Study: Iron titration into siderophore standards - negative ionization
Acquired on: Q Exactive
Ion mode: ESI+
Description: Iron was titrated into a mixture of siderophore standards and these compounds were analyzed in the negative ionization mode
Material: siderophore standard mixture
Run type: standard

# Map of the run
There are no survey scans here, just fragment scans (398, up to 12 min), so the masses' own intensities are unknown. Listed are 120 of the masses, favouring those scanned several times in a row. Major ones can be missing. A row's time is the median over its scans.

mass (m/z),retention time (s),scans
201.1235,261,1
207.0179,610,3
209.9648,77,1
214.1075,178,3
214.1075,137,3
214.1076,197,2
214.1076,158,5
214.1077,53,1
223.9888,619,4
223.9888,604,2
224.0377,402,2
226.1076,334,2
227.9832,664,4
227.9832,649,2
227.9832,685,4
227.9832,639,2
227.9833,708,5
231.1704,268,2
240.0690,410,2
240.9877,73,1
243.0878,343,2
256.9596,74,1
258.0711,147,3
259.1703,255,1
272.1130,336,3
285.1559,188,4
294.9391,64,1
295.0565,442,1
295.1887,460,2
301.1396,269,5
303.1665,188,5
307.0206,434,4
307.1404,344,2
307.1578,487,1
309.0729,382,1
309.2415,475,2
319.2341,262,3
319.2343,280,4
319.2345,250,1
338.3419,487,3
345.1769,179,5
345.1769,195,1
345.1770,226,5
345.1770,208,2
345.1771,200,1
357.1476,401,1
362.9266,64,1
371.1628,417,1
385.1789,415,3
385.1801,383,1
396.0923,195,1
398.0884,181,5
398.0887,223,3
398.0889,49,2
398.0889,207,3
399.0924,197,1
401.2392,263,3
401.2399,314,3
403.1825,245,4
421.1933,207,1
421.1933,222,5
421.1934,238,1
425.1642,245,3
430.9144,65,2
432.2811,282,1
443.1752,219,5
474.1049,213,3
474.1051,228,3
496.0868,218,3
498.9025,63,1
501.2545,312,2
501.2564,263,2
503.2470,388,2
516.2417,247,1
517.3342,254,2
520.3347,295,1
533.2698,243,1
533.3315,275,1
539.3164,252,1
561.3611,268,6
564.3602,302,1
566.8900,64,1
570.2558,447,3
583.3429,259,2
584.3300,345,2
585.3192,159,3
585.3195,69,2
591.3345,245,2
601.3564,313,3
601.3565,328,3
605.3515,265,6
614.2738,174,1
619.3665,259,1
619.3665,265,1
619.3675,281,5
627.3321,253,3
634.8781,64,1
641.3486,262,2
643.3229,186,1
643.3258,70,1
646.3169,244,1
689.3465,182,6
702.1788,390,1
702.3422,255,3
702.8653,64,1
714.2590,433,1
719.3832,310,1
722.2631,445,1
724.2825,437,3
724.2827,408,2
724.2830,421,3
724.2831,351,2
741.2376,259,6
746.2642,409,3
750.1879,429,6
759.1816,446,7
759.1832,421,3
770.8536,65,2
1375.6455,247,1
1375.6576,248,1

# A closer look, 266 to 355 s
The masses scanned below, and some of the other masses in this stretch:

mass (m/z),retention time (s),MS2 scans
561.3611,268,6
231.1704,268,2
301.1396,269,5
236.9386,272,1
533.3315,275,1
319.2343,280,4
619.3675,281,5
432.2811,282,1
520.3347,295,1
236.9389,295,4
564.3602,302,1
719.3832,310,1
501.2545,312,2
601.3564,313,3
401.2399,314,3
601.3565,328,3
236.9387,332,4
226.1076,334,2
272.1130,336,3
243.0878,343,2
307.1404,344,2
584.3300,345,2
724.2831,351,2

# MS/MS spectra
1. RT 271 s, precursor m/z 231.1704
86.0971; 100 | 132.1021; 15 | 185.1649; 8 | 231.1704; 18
Tentatively H-Ile-Val-OH, CCC(C)C(N)C(=O)NC(C(=O)O)C(C)C or a related isomer (C11H22N2O3, [M+H]+). Estimated probability 0.56. Class: Carboxylic acids and derivatives.
Candidates for C11H22N2O3 [M+H]+, with the chance of each:
H-Ile-Val-OH, CCC(C)C(N)C(=O)NC(C(=O)O)C(C)C 0.42
Leucylvaline, CC(C)CC(N)C(=O)NC(C(=O)O)C(C)C 0.06
none of these 0.52
Assigned peaks:
86.0971 = C5H12N+
132.1021 = C6H14NO2+
185.1649 = C10H21N2O+
231.1704 = C11H23N2O3+ (precursor)

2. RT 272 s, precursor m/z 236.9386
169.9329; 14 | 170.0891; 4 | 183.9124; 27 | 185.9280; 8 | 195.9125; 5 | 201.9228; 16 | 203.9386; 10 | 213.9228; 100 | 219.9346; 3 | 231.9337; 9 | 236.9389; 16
Likely inorganic or metal-containing ion. Estimated probability 0.80.

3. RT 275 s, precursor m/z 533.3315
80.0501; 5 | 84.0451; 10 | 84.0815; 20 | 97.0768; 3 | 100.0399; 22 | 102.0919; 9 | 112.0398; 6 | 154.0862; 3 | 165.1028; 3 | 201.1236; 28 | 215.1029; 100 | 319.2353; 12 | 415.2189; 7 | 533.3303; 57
C23H45N6O8+; most likely C23H44N6O8 as [M+H]+. No structure assigned. Estimated probability 0.99. Class: Fatty Acyls.
Assigned peaks:
80.0501 = C5H6N+
84.0451 = C4H6NO+
84.0815 = C5H10N+
100.0399 = C4H6NO2+
102.0919 = C5H12NO+
112.0398 = C5H6NO2+
201.1236 = C9H17N2O3+
215.1029 = C9H15N2O4+
319.2353 = C14H31N4O4+
415.2189 = C18H31N4O7+
533.3303 = C23H45N6O8+ (precursor)

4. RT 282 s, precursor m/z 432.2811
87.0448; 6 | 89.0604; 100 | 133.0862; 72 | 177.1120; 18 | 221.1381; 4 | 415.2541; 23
[M+NH4]+ of C18H38O10, probably Nonaethylene glycol, OCCOCCOCCOCCOCCOCCOCCOCCOCCO. Estimated probability 0.77. Class: Organooxygen compounds.
Candidates for C18H38O10 [M+NH4]+, with the chance of each:
Nonaethylene glycol, OCCOCCOCCOCCOCCOCCOCCOCCOCCO 0.77
none of these 0.23
Assigned peaks:
87.0448 = C4H7O2+
89.0604 = C4H9O2+ (piece *CCOCCO)
133.0862 = C6H13O3+ (piece *CCOCCOCCO)
177.1120 = C8H17O4+ (piece *CCOCCOCCOCCO)
221.1381 = C10H21O5+ (piece *CCOCCOCCOCCOCCO)
415.2541 = C18H39O10+

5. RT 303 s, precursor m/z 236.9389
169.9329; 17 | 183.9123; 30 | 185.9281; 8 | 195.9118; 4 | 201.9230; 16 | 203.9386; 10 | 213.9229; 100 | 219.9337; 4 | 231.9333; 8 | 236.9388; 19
Likely inorganic or metal-containing ion. Estimated probability 0.80.

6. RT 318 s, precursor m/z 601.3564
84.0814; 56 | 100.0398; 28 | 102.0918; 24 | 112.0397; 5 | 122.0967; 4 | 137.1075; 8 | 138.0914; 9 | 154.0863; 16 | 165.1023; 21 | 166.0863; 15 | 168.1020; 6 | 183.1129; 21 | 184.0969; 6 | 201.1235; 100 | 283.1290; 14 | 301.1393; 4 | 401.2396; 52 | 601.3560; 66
Level 2: deferrioxamine E | C27H48N6O9 | [M+H]+ | O=C1CCC(=O)N(O)CCCCCNC(=O)CCC(=O)N(O)CCCCCNC(=O)CCC(=O)N(O)CCCCCN1 Stereochemistry is not determined. Compound class: Phenylpropanoids and polyketides > Macrolactams.
Assigned peaks:
84.0814 = C5H10N+
100.0398 = C4H6NO2+
102.0918 = C5H12NO+
112.0397 = C5H6NO2+
122.0967 = C8H12N+
137.1075 = C8H13N2+
138.0914 = C8H12NO+
154.0863 = C8H12NO2+
165.1023 = C9H13N2O+
166.0863 = C9H12NO2+
168.1020 = C9H14NO2+
183.1129 = C9H15N2O2+
184.0969 = C9H14NO3+
201.1235 = C9H17N2O3+
283.1290 = C13H19N2O5+
301.1393 = C13H21N2O6+
401.2396 = C18H33N4O6+
601.3560 = C27H49N6O9+ (precursor)

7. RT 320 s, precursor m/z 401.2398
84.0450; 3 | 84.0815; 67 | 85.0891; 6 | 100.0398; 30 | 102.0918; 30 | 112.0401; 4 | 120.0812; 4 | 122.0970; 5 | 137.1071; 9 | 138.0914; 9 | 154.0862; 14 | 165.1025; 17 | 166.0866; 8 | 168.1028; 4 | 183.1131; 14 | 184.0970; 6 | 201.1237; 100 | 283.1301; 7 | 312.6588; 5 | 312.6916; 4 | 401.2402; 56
[M+H]+ of C18H32N4O6. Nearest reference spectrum Bisucaberin, O=C1CCC(=O)N(O)CCCCCNC(=O)CCC(=O)N(O)CCCCCN1; the fit is partial, so an isomer is as likely.
Assigned peaks:
84.0450 = C4H6NO+
84.0815 = C5H10N+
100.0398 = C4H6NO2+
102.0918 = C5H12NO+
112.0401 = C5H6NO2+
120.0812 = C8H10N+
122.0970 = C8H12N+
137.1071 = C8H13N2+
138.0914 = C8H12NO+
154.0862 = C8H12NO2+
165.1025 = C9H13N2O+
166.0866 = C9H12NO2+
168.1028 = C9H14NO2+
183.1131 = C9H15N2O2+
184.0970 = C9H14NO3+
201.1237 = C9H17N2O3+
283.1301 = C13H19N2O5+
401.2402 = C18H33N4O6+ (precursor)

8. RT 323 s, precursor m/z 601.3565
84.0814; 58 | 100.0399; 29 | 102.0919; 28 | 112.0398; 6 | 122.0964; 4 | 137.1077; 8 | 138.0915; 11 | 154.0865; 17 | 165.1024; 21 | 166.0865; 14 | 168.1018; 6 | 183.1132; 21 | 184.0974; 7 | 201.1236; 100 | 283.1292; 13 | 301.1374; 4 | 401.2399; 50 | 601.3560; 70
Putatively deferrioxamine E (C27H48N6O9, [M+H]+): C1CCCCN(O)C(=O)CCC(=O)NCCCCCN(O)C(=O)CCC(=O)NCCCCCN(O)C(=O)CCC(=O)N1. Class: Macrolactams.
Assigned peaks:
84.0814 = C5H10N+
100.0399 = C4H6NO2+
102.0919 = C5H12NO+
112.0398 = C5H6NO2+
122.0964 = C8H12N+
137.1077 = C8H13N2+
138.0915 = C8H12NO+
154.0865 = C8H12NO2+
165.1024 = C9H13N2O+
166.0865 = C9H12NO2+
168.1018 = C9H14NO2+
183.1132 = C9H15N2O2+
184.0974 = C9H14NO3+
201.1236 = C9H17N2O3+
283.1292 = C13H19N2O5+
401.2399 = C18H33N4O6+
601.3560 = C27H49N6O9+ (precursor)

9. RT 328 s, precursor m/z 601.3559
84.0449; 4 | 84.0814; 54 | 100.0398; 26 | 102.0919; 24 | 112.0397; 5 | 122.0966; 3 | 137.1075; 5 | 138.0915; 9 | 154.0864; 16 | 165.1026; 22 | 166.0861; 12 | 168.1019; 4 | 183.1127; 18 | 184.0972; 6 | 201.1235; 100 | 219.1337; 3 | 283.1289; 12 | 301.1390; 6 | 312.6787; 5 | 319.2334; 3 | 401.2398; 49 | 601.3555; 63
C27H48N6O9, seen as [M+H]+. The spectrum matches deferrioxamine E, O=C1CCC(=O)N(O)CCCCCNC(=O)CCC(=O)N(O)CCCCCNC(=O)CCC(=O)N(O)CCCCCN1 (MSI level 2).
Assigned peaks:
84.0449 = C4H6NO+
84.0814 = C5H10N+
100.0398 = C4H6NO2+
102.0919 = C5H12NO+
112.0397 = C5H6NO2+
122.0966 = C8H12N+
137.1075 = C8H13N2+
138.0915 = C8H12NO+
154.0864 = C8H12NO2+
165.1026 = C9H13N2O+
166.0861 = C9H12NO2+
168.1019 = C9H14NO2+
183.1127 = C9H15N2O2+
184.0972 = C9H14NO3+
201.1235 = C9H17N2O3+
219.1337 = C9H19N2O4+
283.1289 = C13H19N2O5+
301.1390 = C13H21N2O6+
319.2334 = C14H31N4O4+
401.2398 = C18H33N4O6+
601.3555 = C27H49N6O9+ (precursor)

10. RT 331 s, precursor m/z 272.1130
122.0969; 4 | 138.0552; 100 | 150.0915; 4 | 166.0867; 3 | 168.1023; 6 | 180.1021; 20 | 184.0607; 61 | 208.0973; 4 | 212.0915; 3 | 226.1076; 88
C12H18NO6+; most likely C12H17NO6 as [M+H]+. No structure assigned. Estimated probability 0.95. Class: Carboxylic acids and derivatives.
Assigned peaks:
138.0552 = C7H8NO2+
168.1023 = C9H14NO2+
180.1021 = C10H14NO2+
184.0607 = C8H10NO4+
208.0973 = C11H14NO3+
226.1076 = C11H16NO4+

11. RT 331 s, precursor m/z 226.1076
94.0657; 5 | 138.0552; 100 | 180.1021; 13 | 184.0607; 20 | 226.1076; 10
The ion is C11H16NO4+. Estimated probability 1.00.
Assigned peaks:
94.0657 = C6H8N+
138.0552 = C7H8NO2+
180.1021 = C10H14NO2+
184.0607 = C8H10NO4+
226.1076 = C11H16NO4+ (precursor)

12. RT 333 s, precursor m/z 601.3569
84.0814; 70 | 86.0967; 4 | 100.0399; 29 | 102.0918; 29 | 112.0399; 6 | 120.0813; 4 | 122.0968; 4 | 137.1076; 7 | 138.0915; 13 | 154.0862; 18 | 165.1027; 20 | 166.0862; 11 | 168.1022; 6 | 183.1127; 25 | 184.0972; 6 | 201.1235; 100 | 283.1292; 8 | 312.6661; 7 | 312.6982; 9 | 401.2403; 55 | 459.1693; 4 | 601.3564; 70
[M+H]+ of deferrioxamine E (C27H48N6O9); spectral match. O=C1CCC(=O)N(O)CCCCCNC(=O)CCC(=O)N(O)CCCCCNC(=O)CCC(=O)N(O)CCCCCN1. Class: Phenylpropanoids and polyketides > Macrolactams.
Assigned peaks:
84.0814 = C5H10N+
86.0967 = C5H12N+
100.0399 = C4H6NO2+
102.0918 = C5H12NO+
112.0399 = C5H6NO2+
120.0813 = C8H10N+
122.0968 = C8H12N+
137.1076 = C8H13N2+
138.0915 = C8H12NO+
154.0862 = C8H12NO2+
165.1027 = C9H13N2O+
166.0862 = C9H12NO2+
168.1022 = C9H14NO2+
183.1127 = C9H15N2O2+
184.0972 = C9H14NO3+
201.1235 = C9H17N2O3+
283.1292 = C13H19N2O5+
401.2403 = C18H33N4O6+
601.3564 = C27H49N6O9+ (precursor)

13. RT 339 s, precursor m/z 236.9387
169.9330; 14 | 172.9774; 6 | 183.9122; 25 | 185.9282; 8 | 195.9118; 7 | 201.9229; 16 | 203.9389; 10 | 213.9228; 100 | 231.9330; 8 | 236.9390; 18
Likely inorganic or metal-containing ion. Estimated probability 0.80.

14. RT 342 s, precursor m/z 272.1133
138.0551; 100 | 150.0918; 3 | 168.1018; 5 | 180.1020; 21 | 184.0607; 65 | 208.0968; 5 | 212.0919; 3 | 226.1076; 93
C12H18NO6+; most likely C12H17NO6 as [M+H]+. No structure assigned. Estimated probability 0.95. Class: Carboxylic acids and derivatives.
Assigned peaks:
138.0551 = C7H8NO2+
168.1018 = C9H14NO2+
180.1020 = C10H14NO2+
184.0607 = C8H10NO4+
208.0968 = C11H14NO3+
226.1076 = C11H16NO4+

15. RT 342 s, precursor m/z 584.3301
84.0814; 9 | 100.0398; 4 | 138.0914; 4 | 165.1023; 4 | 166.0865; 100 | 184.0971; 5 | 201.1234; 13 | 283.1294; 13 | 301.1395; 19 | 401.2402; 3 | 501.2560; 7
The ion is C27H46N5O9+. Estimated probability 0.97.
Assigned peaks:
84.0814 = C5H10N+
100.0398 = C4H6NO2+
138.0914 = C8H12NO+
166.0865 = C9H12NO2+
184.0971 = C9H14NO3+
201.1234 = C9H17N2O3+
283.1294 = C13H19N2O5+
301.1395 = C13H21N2O6+
501.2560 = C22H37N4O9+

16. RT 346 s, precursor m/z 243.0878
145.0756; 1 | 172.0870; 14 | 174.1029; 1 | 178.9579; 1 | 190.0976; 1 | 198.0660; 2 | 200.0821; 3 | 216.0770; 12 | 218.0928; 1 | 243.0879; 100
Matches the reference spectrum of lumichrome. Formula C12H10N4O2, ion [M+H]+, structure c1c(C)c(C)cc2nc3nc(O)nc(O)c3nc12. Compound class: Organoheterocyclic compounds > Pteridines and derivatives.
Assigned peaks:
172.0870 = C10H10N3+
198.0660 = C11H8N3O+
200.0821 = C11H10N3O+
216.0770 = C11H10N3O2+
243.0879 = C12H11N4O2+ (precursor)

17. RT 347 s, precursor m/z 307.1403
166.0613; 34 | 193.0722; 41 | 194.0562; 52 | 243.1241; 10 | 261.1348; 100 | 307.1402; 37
C14H19N4O4+; most likely C14H18N4O4 as [M+H]+. No structure assigned. Estimated probability 0.97. Class: Carboxylic acids and derivatives.
Candidates for C14H18N4O4 [M+H]+, with the chance of each:
CCC(C)C(NC(=O)c1cc(C)c2c(=O)[nH][nH]c2n1)C(=O)O (in silico) 0.14
none of these 0.86
Assigned peaks:
166.0613 = C7H8N3O2+
193.0722 = C8H9N4O2+
194.0562 = C8H8N3O3+
243.1241 = C13H15N4O+
261.1348 = C13H17N4O2+
307.1402 = C14H19N4O4+ (precursor)

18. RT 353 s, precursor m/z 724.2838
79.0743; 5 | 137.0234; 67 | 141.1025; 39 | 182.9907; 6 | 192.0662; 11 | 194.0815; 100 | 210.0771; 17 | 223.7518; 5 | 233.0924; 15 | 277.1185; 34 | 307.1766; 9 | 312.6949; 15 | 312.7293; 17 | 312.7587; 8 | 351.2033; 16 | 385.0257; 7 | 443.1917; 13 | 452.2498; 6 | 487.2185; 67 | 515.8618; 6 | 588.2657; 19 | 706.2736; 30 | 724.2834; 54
Best ion formula, uncertain: C35H42N5O12+. Estimated probability 0.59.
Assigned peaks:
137.0234 = C7H5O3+
141.1025 = C7H13N2O+
192.0662 = C10H10NO3+
194.0815 = C10H12NO3+
233.0924 = C12H13N2O3+
277.1185 = C14H17N2O4+
588.2657 = C28H38N5O9+
706.2736 = C35H40N5O11+
724.2834 = C35H42N5O12+ (precursor)

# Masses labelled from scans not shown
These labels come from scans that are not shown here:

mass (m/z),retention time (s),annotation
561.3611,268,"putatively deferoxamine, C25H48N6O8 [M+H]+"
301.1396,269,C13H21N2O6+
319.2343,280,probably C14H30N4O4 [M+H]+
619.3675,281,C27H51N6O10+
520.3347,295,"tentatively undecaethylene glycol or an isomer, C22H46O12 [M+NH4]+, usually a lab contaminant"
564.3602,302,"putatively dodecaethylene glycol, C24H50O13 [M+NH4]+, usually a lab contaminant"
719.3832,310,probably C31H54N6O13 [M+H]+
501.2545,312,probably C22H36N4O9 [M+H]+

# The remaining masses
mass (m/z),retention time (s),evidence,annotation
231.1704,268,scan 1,"tentatively H-Ile-Val-OH or an isomer, C11H22N2O3 [M+H]+"
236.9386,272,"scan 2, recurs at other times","probably an inorganic or metal-containing ion (perhaps background, or a peak's tail)"
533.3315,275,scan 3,probably C23H44N6O8 [M+H]+
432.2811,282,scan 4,"likely Nonaethylene glycol, C18H38O10 [M+NH4]+, usually a lab contaminant"
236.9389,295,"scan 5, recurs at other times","probably an inorganic or metal-containing ion (perhaps background, or a peak's tail)"
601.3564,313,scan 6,"putatively deferrioxamine E, C27H48N6O9 [M+H]+"
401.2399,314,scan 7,"tentatively Bisucaberin or an isomer, C18H32N4O6 [M+H]+"
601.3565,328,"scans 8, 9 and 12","putatively deferrioxamine E, C27H48N6O9 [M+H]+"
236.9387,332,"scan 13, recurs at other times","probably an inorganic or metal-containing ion (perhaps background, or a peak's tail)"
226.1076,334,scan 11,C11H16NO4+
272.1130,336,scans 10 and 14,probably C12H17NO6 [M+H]+
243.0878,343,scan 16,"putatively lumichrome, C12H10N4O2 [M+H]+"
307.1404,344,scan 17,probably C14H18N4O4 [M+H]+
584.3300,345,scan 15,C27H46N5O9+
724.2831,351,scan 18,tentatively C35H42N5O12+